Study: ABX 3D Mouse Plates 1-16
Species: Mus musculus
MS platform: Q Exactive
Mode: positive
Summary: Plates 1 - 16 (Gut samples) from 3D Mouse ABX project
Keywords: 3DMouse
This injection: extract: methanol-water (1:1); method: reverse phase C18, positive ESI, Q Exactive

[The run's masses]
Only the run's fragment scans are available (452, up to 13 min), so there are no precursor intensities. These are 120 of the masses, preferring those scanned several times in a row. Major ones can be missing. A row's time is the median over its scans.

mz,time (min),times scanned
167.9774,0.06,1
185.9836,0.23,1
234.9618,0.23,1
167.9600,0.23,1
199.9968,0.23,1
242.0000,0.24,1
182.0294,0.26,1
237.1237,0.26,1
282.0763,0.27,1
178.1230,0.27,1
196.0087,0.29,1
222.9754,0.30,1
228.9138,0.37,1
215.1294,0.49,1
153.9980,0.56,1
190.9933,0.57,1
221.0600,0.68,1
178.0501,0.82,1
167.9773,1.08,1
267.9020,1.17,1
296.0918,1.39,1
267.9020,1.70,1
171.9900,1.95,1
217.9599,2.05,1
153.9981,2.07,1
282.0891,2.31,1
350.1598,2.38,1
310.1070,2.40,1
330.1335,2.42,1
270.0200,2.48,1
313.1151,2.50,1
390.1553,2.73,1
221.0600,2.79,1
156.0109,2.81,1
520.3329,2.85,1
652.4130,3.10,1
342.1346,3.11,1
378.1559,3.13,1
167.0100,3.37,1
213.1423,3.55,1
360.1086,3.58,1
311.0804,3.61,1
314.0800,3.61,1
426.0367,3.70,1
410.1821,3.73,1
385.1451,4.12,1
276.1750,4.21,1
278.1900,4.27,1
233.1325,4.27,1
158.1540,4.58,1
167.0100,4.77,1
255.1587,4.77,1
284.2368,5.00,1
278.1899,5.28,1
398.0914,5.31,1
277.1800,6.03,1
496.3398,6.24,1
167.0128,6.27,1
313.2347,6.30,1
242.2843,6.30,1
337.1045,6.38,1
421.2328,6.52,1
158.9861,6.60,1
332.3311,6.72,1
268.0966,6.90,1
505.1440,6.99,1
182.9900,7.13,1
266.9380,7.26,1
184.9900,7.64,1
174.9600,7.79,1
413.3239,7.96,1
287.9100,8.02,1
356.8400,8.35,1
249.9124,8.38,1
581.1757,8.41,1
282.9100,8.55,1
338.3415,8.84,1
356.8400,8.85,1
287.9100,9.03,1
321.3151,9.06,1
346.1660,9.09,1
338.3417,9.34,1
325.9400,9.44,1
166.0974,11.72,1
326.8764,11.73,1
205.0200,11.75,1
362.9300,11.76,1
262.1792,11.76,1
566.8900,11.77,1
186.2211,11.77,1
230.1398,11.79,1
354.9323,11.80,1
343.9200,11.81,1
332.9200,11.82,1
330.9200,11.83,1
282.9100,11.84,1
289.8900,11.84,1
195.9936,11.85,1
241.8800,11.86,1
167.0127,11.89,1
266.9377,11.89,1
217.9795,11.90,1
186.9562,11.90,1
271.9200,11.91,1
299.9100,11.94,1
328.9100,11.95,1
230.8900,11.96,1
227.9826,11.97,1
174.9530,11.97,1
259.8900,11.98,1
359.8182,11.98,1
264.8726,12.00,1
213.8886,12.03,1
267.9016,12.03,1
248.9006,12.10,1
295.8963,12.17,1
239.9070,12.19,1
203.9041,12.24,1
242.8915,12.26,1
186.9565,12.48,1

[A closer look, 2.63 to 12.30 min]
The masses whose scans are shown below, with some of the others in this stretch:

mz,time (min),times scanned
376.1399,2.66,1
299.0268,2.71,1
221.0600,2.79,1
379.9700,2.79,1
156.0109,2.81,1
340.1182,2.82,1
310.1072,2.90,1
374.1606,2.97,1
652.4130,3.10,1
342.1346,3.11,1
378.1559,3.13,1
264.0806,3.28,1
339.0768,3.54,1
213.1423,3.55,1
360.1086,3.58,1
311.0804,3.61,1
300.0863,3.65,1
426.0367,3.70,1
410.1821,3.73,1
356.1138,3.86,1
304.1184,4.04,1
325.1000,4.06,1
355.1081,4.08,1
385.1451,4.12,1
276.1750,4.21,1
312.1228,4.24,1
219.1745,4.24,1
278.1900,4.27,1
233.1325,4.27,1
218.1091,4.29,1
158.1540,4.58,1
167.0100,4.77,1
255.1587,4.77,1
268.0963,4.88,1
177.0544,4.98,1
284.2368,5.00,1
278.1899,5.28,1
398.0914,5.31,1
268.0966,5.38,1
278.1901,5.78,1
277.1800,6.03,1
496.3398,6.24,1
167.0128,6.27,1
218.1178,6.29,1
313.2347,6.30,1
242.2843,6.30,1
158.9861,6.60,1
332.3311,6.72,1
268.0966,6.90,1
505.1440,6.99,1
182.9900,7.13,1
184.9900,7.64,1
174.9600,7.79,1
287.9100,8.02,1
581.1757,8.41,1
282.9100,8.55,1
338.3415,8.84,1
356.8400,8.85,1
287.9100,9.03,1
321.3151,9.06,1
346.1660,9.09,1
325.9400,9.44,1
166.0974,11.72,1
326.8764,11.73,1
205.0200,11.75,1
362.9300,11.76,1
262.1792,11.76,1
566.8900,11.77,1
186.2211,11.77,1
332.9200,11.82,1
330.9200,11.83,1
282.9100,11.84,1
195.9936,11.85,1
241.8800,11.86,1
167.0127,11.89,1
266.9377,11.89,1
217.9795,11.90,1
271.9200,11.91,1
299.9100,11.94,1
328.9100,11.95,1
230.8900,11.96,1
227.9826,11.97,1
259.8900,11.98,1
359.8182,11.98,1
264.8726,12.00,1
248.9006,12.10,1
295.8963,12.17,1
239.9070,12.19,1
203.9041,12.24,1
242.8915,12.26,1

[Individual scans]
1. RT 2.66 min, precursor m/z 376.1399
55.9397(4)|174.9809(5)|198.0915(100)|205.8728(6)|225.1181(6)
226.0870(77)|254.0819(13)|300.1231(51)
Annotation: Ion C19H22NO7+, likely [M+H]+ of C19H21NO7; structure open.
Fragment ions:
- 198.0915 = C13H12NO+
- 226.0870 = C14H12NO2+
- 254.0819 = C15H12NO3+
- 300.1231 = C17H18NO4+ (C2H4O3 lost)

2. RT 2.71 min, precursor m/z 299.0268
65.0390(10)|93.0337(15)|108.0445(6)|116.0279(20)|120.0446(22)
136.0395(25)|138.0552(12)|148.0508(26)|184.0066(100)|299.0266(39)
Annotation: Ion C10H11N4O3S2+, likely [M+H]+ of C10H10N4O3S2; structure open. Class: Benzene and substituted derivatives.
Ranked candidates for C10H10N4O3S2 [M+H]+:
- Cc1nnc(NS(=O)(=O)c2ccc(NC=O)cc2)s1 (in silico): 22%
- none of these: 78%
Fragment ions:
- 65.0390 = C5H5+
- 93.0337 = C6H5O+
- 108.0445 = C6H6NO+
- 116.0279 = C3H6N3S+
- 120.0446 = C7H6NO+
- 136.0395 = C7H6NO2+
- 138.0552 = C7H8NO2+
- 148.0508 = C7H6N3O+
- 184.0066 = C7H6NO3S+
- 299.0266 = precursor

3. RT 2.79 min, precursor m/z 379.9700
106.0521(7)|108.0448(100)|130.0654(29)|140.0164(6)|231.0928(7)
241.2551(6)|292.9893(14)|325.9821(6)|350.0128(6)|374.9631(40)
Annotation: Not annotated.

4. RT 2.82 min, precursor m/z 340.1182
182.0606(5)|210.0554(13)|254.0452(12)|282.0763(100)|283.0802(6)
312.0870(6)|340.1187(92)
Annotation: Best ion formula, uncertain: C19H18NO5+.
Fragment ions:
- 182.0606 = C12H8NO+
- 210.0554 = C13H8NO2+
- 254.0452 = C14H8NO4+ (C5H10O lost)
- 282.0763 = C16H12NO4+ (C3H6O lost)
- 312.0870 = C17H14NO5+ (C2H4 lost)
- 340.1187 = precursor

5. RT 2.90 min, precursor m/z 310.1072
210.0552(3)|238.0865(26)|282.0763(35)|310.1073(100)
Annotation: Best ion formula, uncertain: C18H16NO4+.
Fragment ions:
- 210.0552 = C13H8NO2+
- 238.0865 = C15H12NO2+ (C3H4O2 lost)
- 282.0763 = C16H12NO4+ (C2H4 lost)
- 310.1073 = precursor

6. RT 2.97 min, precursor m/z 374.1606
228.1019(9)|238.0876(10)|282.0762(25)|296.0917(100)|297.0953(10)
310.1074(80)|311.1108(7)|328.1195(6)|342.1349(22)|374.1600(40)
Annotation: Ion C20H24NO6+, likely [M+H]+ of C20H23NO6; structure open.
Fragment ions:
- 228.1019 = C14H14NO2+
- 238.0876 = C15H12NO2+
- 296.0917 = C17H14NO4+
- 310.1074 = C18H16NO4+
- 328.1195 = C18H18NO5+ (C2H6O lost)
- 342.1349 = C19H20NO5+ (CH4O lost)
- 374.1600 = precursor

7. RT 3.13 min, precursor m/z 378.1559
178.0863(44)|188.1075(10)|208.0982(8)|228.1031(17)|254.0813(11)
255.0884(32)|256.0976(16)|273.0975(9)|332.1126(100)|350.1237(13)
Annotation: Tentative formulas, best first: C19H24NO7+ 0.28.

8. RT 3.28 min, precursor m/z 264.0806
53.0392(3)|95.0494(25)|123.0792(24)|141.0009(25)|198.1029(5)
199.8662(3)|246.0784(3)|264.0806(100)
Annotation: Likely N-(4,6-dimethylpyrimidin-2-yl)benzenesulfonamide, Cc1cc(C)nc(NS(=O)(=O)c2ccccc2)n1 (C12H13N3O2S, [M+H]+). Class: Benzene and substituted derivatives.
Ranked candidates for C12H13N3O2S [M+H]+:
- N-(4,6-dimethylpyrimidin-2-yl)benzenesulfonamide, Cc1cc(C)nc(NS(=O)(=O)c2ccccc2)n1: 75%
- none of these: 25%
Fragment ions:
- 53.0392 = C4H5+
- 95.0494 = C6H7O+
- 123.0792 = C6H9N3+•
- 141.0009 = C6H5O2S+ from *S(=O)(=O)c1ccccc1
- 198.1029 = C12H12N3+ (H2O2S lost)
- 264.0806 = precursor

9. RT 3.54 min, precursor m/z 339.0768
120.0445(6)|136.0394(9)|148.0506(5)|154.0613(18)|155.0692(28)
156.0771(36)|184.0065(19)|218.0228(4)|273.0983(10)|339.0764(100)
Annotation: Ion C13H15N4O5S+, likely [M+H]+ of C13H14N4O5S; structure open. Class: Benzene and substituted derivatives.
Ranked candidates for C13H14N4O5S [M+H]+:
- COc1cc(NS(=O)(=O)c2ccc(NC=O)cc2)nc(OC)n1: 49%
- COc1cc(OC)nc(NS(=O)(=O)c2ccc(NC=O)cc2)n1 (in silico): 6%
- none of these: 45%
Fragment ions:
- 120.0445 = C7H6NO+
- 136.0394 = C7H6NO2+
- 148.0506 = C7H6N3O+
- 154.0613 = C6H8N3O2+
- 155.0692 = C6H9N3O2+•
- 156.0771 = C6H10N3O2+
- 184.0065 = C7H6NO3S+
- 218.0228 = C6H8N3O4S+
- 273.0983 = C13H13N4O3+ (H2O2S lost)
- 339.0764 = precursor

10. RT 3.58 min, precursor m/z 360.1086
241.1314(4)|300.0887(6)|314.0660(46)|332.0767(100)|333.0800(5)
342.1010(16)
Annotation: Ion C18H18NO7+, likely [M+H]+ of C18H17NO7; structure open.
Fragment ions:
- 314.0660 = C16H12NO6+ (C2H6O lost)
- 332.0767 = C16H14NO7+ (C2H4 lost)

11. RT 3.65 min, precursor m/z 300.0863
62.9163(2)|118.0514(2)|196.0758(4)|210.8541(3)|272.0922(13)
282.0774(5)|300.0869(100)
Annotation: Best ion formula, uncertain: C16H14NO5+.
Ranked candidates for C16H13NO5 [M+H]+:
- O=C(O)c1c[nH]c(-c2ccc3c(c2)OCO3)c(C2CC2)c1=O: 12%
- none of these: 88%
Fragment ions:
- 196.0758 = C13H10NO+
- 272.0922 = C15H14NO4+ (CO lost)
- 282.0774 = C16H12NO4+ (H2O lost)
- 300.0869 = precursor

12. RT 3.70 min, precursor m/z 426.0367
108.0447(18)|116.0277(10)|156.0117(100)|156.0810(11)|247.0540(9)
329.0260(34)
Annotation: Ion C15H16N5O4S3+, likely [M+H]+ of C15H15N5O4S3; structure open. Class: Benzene and substituted derivatives.
Ranked candidates for C15H15N5O4S3 [M+H]+:
- Cc1nnc(NS(=O)(=O)c2ccc(NS(=O)(=O)c3ccc(N)cc3)cc2)s1 (in silico): 22%
- none of these: 78%
Fragment ions:
- 108.0447 = C6H6NO+
- 116.0277 = C3H6N3S+
- 156.0117 = C6H6NO2S+
- 156.0810 = C11H10N+
- 247.0540 = C12H11N2O2S+
- 329.0260 = C10H11N5O4S2+•

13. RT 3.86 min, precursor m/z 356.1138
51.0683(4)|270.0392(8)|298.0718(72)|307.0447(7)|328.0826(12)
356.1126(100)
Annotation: Precursor loses C2H4 to 328.0826. Tentative formulas, best first: C19H18NO6+ 0.21.

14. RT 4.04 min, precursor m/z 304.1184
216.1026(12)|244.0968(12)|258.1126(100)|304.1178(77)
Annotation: Ion C16H18NO5+, likely [M+H]+ of C16H17NO5; structure open.
Fragment ions:
- 216.1026 = C13H14NO2+ (C3H4O3 lost)
- 244.0968 = C14H14NO3+ (C2H4O2 lost)
- 258.1126 = C15H16NO3+ (CH2O2 lost)
- 304.1178 = precursor

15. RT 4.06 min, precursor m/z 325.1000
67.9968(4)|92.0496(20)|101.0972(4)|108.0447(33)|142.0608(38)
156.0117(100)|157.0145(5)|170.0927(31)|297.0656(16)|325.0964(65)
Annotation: Unknown.

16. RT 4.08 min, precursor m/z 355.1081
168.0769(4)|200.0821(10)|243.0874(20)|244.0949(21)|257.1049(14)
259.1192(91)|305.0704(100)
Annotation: Ion C14H19N4O5S+, likely [M+H]+ of C14H18N4O5S; structure open.
Fragment ions:
- 168.0769 = C7H10N3O2+
- 200.0821 = C11H10N3O+
- 243.0874 = C12H11N4O2+
- 244.0949 = C12H12N4O2+•
- 259.1192 = C13H15N4O2+ (CH4O3S lost)
- 305.0704 = C13H13N4O3S+

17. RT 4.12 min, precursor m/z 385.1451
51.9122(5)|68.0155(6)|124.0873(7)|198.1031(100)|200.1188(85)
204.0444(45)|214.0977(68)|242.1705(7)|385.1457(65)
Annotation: Ion C18H21N6O2S+, likely [M+H]+ of C18H20N6O2S; structure open. Class: Benzene and substituted derivatives.
Ranked candidates for C18H20N6O2S [M+H]+:
- Cc1cc(C)nc(Nc2ccc(S(=O)(=O)Nc3nc(C)cc(C)n3)cc2)n1 (in silico): 23%
- none of these: 77%
Fragment ions:
- 124.0873 = C6H10N3+
- 200.1188 = C12H14N3+
- 214.0977 = C12H12N3O+
- 385.1457 = precursor

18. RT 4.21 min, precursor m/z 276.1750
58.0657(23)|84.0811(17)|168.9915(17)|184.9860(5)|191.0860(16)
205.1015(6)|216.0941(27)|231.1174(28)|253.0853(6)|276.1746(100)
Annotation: Likely cyclobenzaprine, CN(C)CCC=C1c2ccccc2C=Cc2ccccc21 (C20H21N, [M+H]+). Class: Dibenzocycloheptenes.
Ranked candidates for C20H21N [M+H]+:
- cyclobenzaprine, CN(C)CCC=C1c2ccccc2C=Cc2ccccc21: 72%
- none of these: 28%
Fragment ions:
- 58.0657 = C3H8N+ dimethyliminium
- 84.0811 = C5H10N+
- 191.0860 = C15H11+ (C5H11N lost)
- 205.1015 = C16H13+ from *C=C1c2ccccc2C=Cc2ccccc21
- 216.0941 = C17H12+•
- 231.1174 = C18H15+ (C2H7N lost)
- 276.1746 = precursor

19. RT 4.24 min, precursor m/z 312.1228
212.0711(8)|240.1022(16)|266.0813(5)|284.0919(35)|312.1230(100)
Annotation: The ion is C18H18NO4+.
Fragment ions:
- 212.0711 = C13H10NO2+
- 240.1022 = C15H14NO2+ (C3H4O2 lost)
- 266.0813 = C16H12NO3+ (C2H6O lost)
- 284.0919 = C16H14NO4+ (C2H4 lost)
- 312.1230 = precursor

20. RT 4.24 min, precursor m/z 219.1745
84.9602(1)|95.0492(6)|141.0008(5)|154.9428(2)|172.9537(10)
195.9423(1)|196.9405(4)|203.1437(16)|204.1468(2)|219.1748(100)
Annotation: Best ion formula, uncertain: C15H23O+.

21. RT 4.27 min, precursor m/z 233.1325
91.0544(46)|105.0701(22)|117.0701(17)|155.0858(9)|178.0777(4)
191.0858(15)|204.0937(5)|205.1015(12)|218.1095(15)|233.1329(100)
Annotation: The ion is C18H17+.
Fragment ions:
- 91.0544 = C7H7+
- 105.0701 = C8H9+
- 117.0701 = C9H9+
- 155.0858 = C12H11+ (C6H6 lost)
- 191.0858 = C15H11+ (C3H6 lost)
- 204.0937 = C16H12+•
- 205.1015 = C16H13+ (C2H4 lost)
- 218.1095 = C17H14+•
- 233.1329 = precursor

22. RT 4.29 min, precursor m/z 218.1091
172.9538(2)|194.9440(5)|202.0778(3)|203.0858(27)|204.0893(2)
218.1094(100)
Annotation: Tentative formulas, best first: C12H13FN3+ 0.09.

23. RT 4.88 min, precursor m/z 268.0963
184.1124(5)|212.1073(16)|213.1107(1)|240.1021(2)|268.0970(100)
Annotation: The ion is C16H14NO3+. Class: Coumarins and derivatives.
Fragment ions:
- 184.1124 = C13H14N+ (C3O3 lost)
- 212.1073 = C14H14NO+ (C2O2 lost)
- 240.1021 = C15H14NO2+ (CO lost)
- 268.0970 = precursor

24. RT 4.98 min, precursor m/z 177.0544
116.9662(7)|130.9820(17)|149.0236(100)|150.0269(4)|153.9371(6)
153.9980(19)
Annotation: Tentatively Monoethyl phthalate, CCOC(=O)c1ccccc1C(=O)O (C10H10O4, [M+H-H2O]+).
Ranked candidates for C10H10O4 [M+H-H2O]+:
- Monoethyl phthalate, CCOC(=O)c1ccccc1C(=O)O: 59%
- none of these: 41%
Fragment ions:
- 149.0236 = C8H5O3+ (C2H4 lost)

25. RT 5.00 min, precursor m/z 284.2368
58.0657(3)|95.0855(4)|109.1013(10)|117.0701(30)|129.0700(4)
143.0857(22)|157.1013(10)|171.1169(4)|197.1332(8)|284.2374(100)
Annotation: The ion is C20H30N+.
Fragment ions:
- 58.0657 = C3H8N+
- 95.0855 = C7H11+
- 109.1013 = C8H13+
- 117.0701 = C9H9+
- 129.0700 = C10H9+
- 143.0857 = C11H11+
- 157.1013 = C12H13+
- 171.1169 = C13H15+
- 197.1332 = C15H17+ (C5H13N lost)
- 284.2374 = precursor

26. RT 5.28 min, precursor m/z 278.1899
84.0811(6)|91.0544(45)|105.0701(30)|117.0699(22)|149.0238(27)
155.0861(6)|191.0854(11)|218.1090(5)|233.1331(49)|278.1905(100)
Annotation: The ion is C20H24N+. Class: Dibenzocycloheptenes.
Fragment ions:
- 84.0811 = C5H10N+
- 91.0544 = C7H7+
- 105.0701 = C8H9+
- 117.0699 = C9H9+
- 155.0861 = C12H11+
- 191.0854 = C15H11+ (C5H13N lost)
- 218.1090 = C17H14+•
- 233.1331 = C18H17+ (C2H7N lost)
- 278.1905 = precursor

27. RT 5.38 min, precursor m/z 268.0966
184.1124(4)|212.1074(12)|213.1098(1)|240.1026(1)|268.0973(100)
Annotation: The ion is C16H14NO3+. Class: Coumarins and derivatives.
Fragment ions:
- 184.1124 = C13H14N+ (C3O3 lost)
- 212.1074 = C14H14NO+ (C2O2 lost)
- 240.1026 = C15H14NO2+ (CO lost)
- 268.0973 = precursor

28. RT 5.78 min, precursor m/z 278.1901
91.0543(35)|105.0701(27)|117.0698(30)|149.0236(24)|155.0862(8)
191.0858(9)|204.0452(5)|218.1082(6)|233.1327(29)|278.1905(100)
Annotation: The ion is C20H24N+.
Fragment ions:
- 91.0543 = C7H7+
- 105.0701 = C8H9+
- 117.0698 = C9H9+
- 155.0862 = C12H11+
- 191.0858 = C15H11+ (C5H13N lost)
- 233.1327 = C18H17+ (C2H7N lost)
- 278.1905 = precursor

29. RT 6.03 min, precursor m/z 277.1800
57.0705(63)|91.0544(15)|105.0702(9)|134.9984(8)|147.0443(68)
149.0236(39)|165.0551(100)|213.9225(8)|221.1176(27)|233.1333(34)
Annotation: Ion C17H25O3+, likely [M+H]+ of C17H24O3; structure open.
Ranked candidates for C17H24O3 [M+H]+:
- 3,5-Di-tert-butyl-4-hydroxycinnamic acid, (E)-, CC(C)(C)c1cc(C=CC(=O)O)cc(C(C)(C)C)c1O: 47%
- none of these: 53%
Fragment ions:
- 57.0705 = C4H9+
- 91.0544 = C7H7+
- 105.0702 = C8H9+
- 147.0443 = C9H7O2+
- 149.0236 = C8H5O3+
- 165.0551 = C9H9O3+
- 221.1176 = C13H17O3+ (C4H8 lost)

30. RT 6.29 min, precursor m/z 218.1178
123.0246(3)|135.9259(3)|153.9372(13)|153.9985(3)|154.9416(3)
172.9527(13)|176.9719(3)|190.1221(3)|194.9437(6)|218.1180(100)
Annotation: Not annotated.

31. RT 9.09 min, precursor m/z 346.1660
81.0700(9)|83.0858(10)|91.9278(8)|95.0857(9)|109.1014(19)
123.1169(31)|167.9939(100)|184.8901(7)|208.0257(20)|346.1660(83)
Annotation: Best ion formula, uncertain: C19H24NO5+. This spectrum alone may not be enough to confirm it.
Fragment ions:
- 81.0700 = C6H9+
- 83.0858 = C6H11+
- 95.0857 = C7H11+
- 109.1014 = C8H13+
- 123.1169 = C9H15+
- 346.1660 = precursor

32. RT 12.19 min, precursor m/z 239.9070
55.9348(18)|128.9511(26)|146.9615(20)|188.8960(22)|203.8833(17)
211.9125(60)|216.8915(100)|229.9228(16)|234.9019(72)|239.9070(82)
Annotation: Reads as inorganic or metal-containing ion.

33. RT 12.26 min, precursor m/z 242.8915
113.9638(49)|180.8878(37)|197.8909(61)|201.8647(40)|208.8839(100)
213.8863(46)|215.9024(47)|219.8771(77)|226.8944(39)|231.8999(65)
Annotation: Reads as inorganic or metal-containing ion.

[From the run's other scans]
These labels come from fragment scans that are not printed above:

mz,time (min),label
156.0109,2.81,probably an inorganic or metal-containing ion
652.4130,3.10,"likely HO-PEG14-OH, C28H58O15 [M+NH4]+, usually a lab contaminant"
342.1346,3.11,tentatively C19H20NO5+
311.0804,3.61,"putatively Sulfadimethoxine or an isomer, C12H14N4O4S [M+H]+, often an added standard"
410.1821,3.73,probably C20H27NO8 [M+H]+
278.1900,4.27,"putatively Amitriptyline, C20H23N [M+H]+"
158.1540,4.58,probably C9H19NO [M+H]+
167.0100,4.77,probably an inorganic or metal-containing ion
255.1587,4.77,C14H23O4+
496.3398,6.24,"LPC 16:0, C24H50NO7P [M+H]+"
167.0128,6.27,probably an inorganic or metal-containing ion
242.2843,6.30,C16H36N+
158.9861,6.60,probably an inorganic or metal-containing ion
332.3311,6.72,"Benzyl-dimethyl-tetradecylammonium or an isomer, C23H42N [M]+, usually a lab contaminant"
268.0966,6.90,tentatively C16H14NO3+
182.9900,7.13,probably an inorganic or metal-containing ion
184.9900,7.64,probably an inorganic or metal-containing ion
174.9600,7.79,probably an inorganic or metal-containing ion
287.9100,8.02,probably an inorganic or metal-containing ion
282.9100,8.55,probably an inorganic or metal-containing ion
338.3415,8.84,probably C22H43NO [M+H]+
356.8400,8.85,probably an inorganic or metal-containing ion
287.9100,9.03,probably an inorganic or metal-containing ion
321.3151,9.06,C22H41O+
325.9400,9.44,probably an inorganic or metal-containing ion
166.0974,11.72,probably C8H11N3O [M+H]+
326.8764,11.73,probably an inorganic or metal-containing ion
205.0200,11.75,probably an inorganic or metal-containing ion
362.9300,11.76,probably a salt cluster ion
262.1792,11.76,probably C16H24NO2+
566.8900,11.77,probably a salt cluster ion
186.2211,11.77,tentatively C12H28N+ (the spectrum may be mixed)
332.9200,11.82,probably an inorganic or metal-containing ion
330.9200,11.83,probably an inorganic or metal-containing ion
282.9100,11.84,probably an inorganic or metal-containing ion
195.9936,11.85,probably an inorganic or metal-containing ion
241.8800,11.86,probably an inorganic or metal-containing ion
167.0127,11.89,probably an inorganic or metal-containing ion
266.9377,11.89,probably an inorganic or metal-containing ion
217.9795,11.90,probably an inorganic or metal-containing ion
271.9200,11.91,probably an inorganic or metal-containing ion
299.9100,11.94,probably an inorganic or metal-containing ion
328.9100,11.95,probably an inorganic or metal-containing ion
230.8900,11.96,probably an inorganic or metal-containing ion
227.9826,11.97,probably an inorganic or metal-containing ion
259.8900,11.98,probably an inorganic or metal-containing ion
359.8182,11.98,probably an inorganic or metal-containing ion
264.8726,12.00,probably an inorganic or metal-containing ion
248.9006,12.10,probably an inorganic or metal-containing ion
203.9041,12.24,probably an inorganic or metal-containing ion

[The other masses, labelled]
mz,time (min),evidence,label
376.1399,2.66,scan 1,probably C19H21NO7 [M+H]+
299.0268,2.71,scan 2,probably C10H10N4O3S2 [M+H]+
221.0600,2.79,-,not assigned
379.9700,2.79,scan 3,not assigned
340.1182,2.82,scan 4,tentatively C19H18NO5+
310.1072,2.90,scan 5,tentatively C18H16NO4+
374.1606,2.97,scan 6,probably C20H23NO6 [M+H]+
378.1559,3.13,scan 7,not assigned
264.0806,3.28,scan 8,"likely N-(4,6-dimethylpyrimidin-2-yl)benzenesulfonamide, C12H13N3O2S [M+H]+, often an added standard"
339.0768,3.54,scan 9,probably C13H14N4O5S [M+H]+
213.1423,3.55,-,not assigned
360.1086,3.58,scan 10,probably C18H17NO7 [M+H]+
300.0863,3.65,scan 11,tentatively C16H14NO5+
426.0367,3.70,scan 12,probably C15H15N5O4S3 [M+H]+
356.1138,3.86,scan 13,not assigned
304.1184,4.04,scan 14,probably C16H17NO5 [M+H]+
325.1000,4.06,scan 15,not assigned
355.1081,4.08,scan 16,probably C14H18N4O5S [M+H]+
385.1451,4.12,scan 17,probably C18H20N6O2S [M+H]+
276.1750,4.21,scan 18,"likely cyclobenzaprine, C20H21N [M+H]+"
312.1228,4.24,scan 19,C18H18NO4+
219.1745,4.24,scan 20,tentatively C15H23O+
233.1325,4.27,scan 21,C18H17+
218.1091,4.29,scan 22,not assigned
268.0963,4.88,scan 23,C16H14NO3+
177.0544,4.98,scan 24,"tentatively Monoethyl phthalate, C10H10O4 [M+H-H2O]+, usually a lab contaminant"
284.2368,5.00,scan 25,C20H30N+
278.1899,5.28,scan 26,C20H24N+
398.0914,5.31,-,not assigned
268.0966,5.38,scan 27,C16H14NO3+
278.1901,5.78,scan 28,C20H24N+
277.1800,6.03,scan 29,probably C17H24O3 [M+H]+
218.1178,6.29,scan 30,not assigned
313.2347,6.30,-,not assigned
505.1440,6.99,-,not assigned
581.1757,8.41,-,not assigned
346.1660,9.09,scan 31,tentatively C19H24NO5+
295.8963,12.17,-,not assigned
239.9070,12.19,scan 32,probably an inorganic or metal-containing ion
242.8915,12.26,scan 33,probably an inorganic or metal-containing ion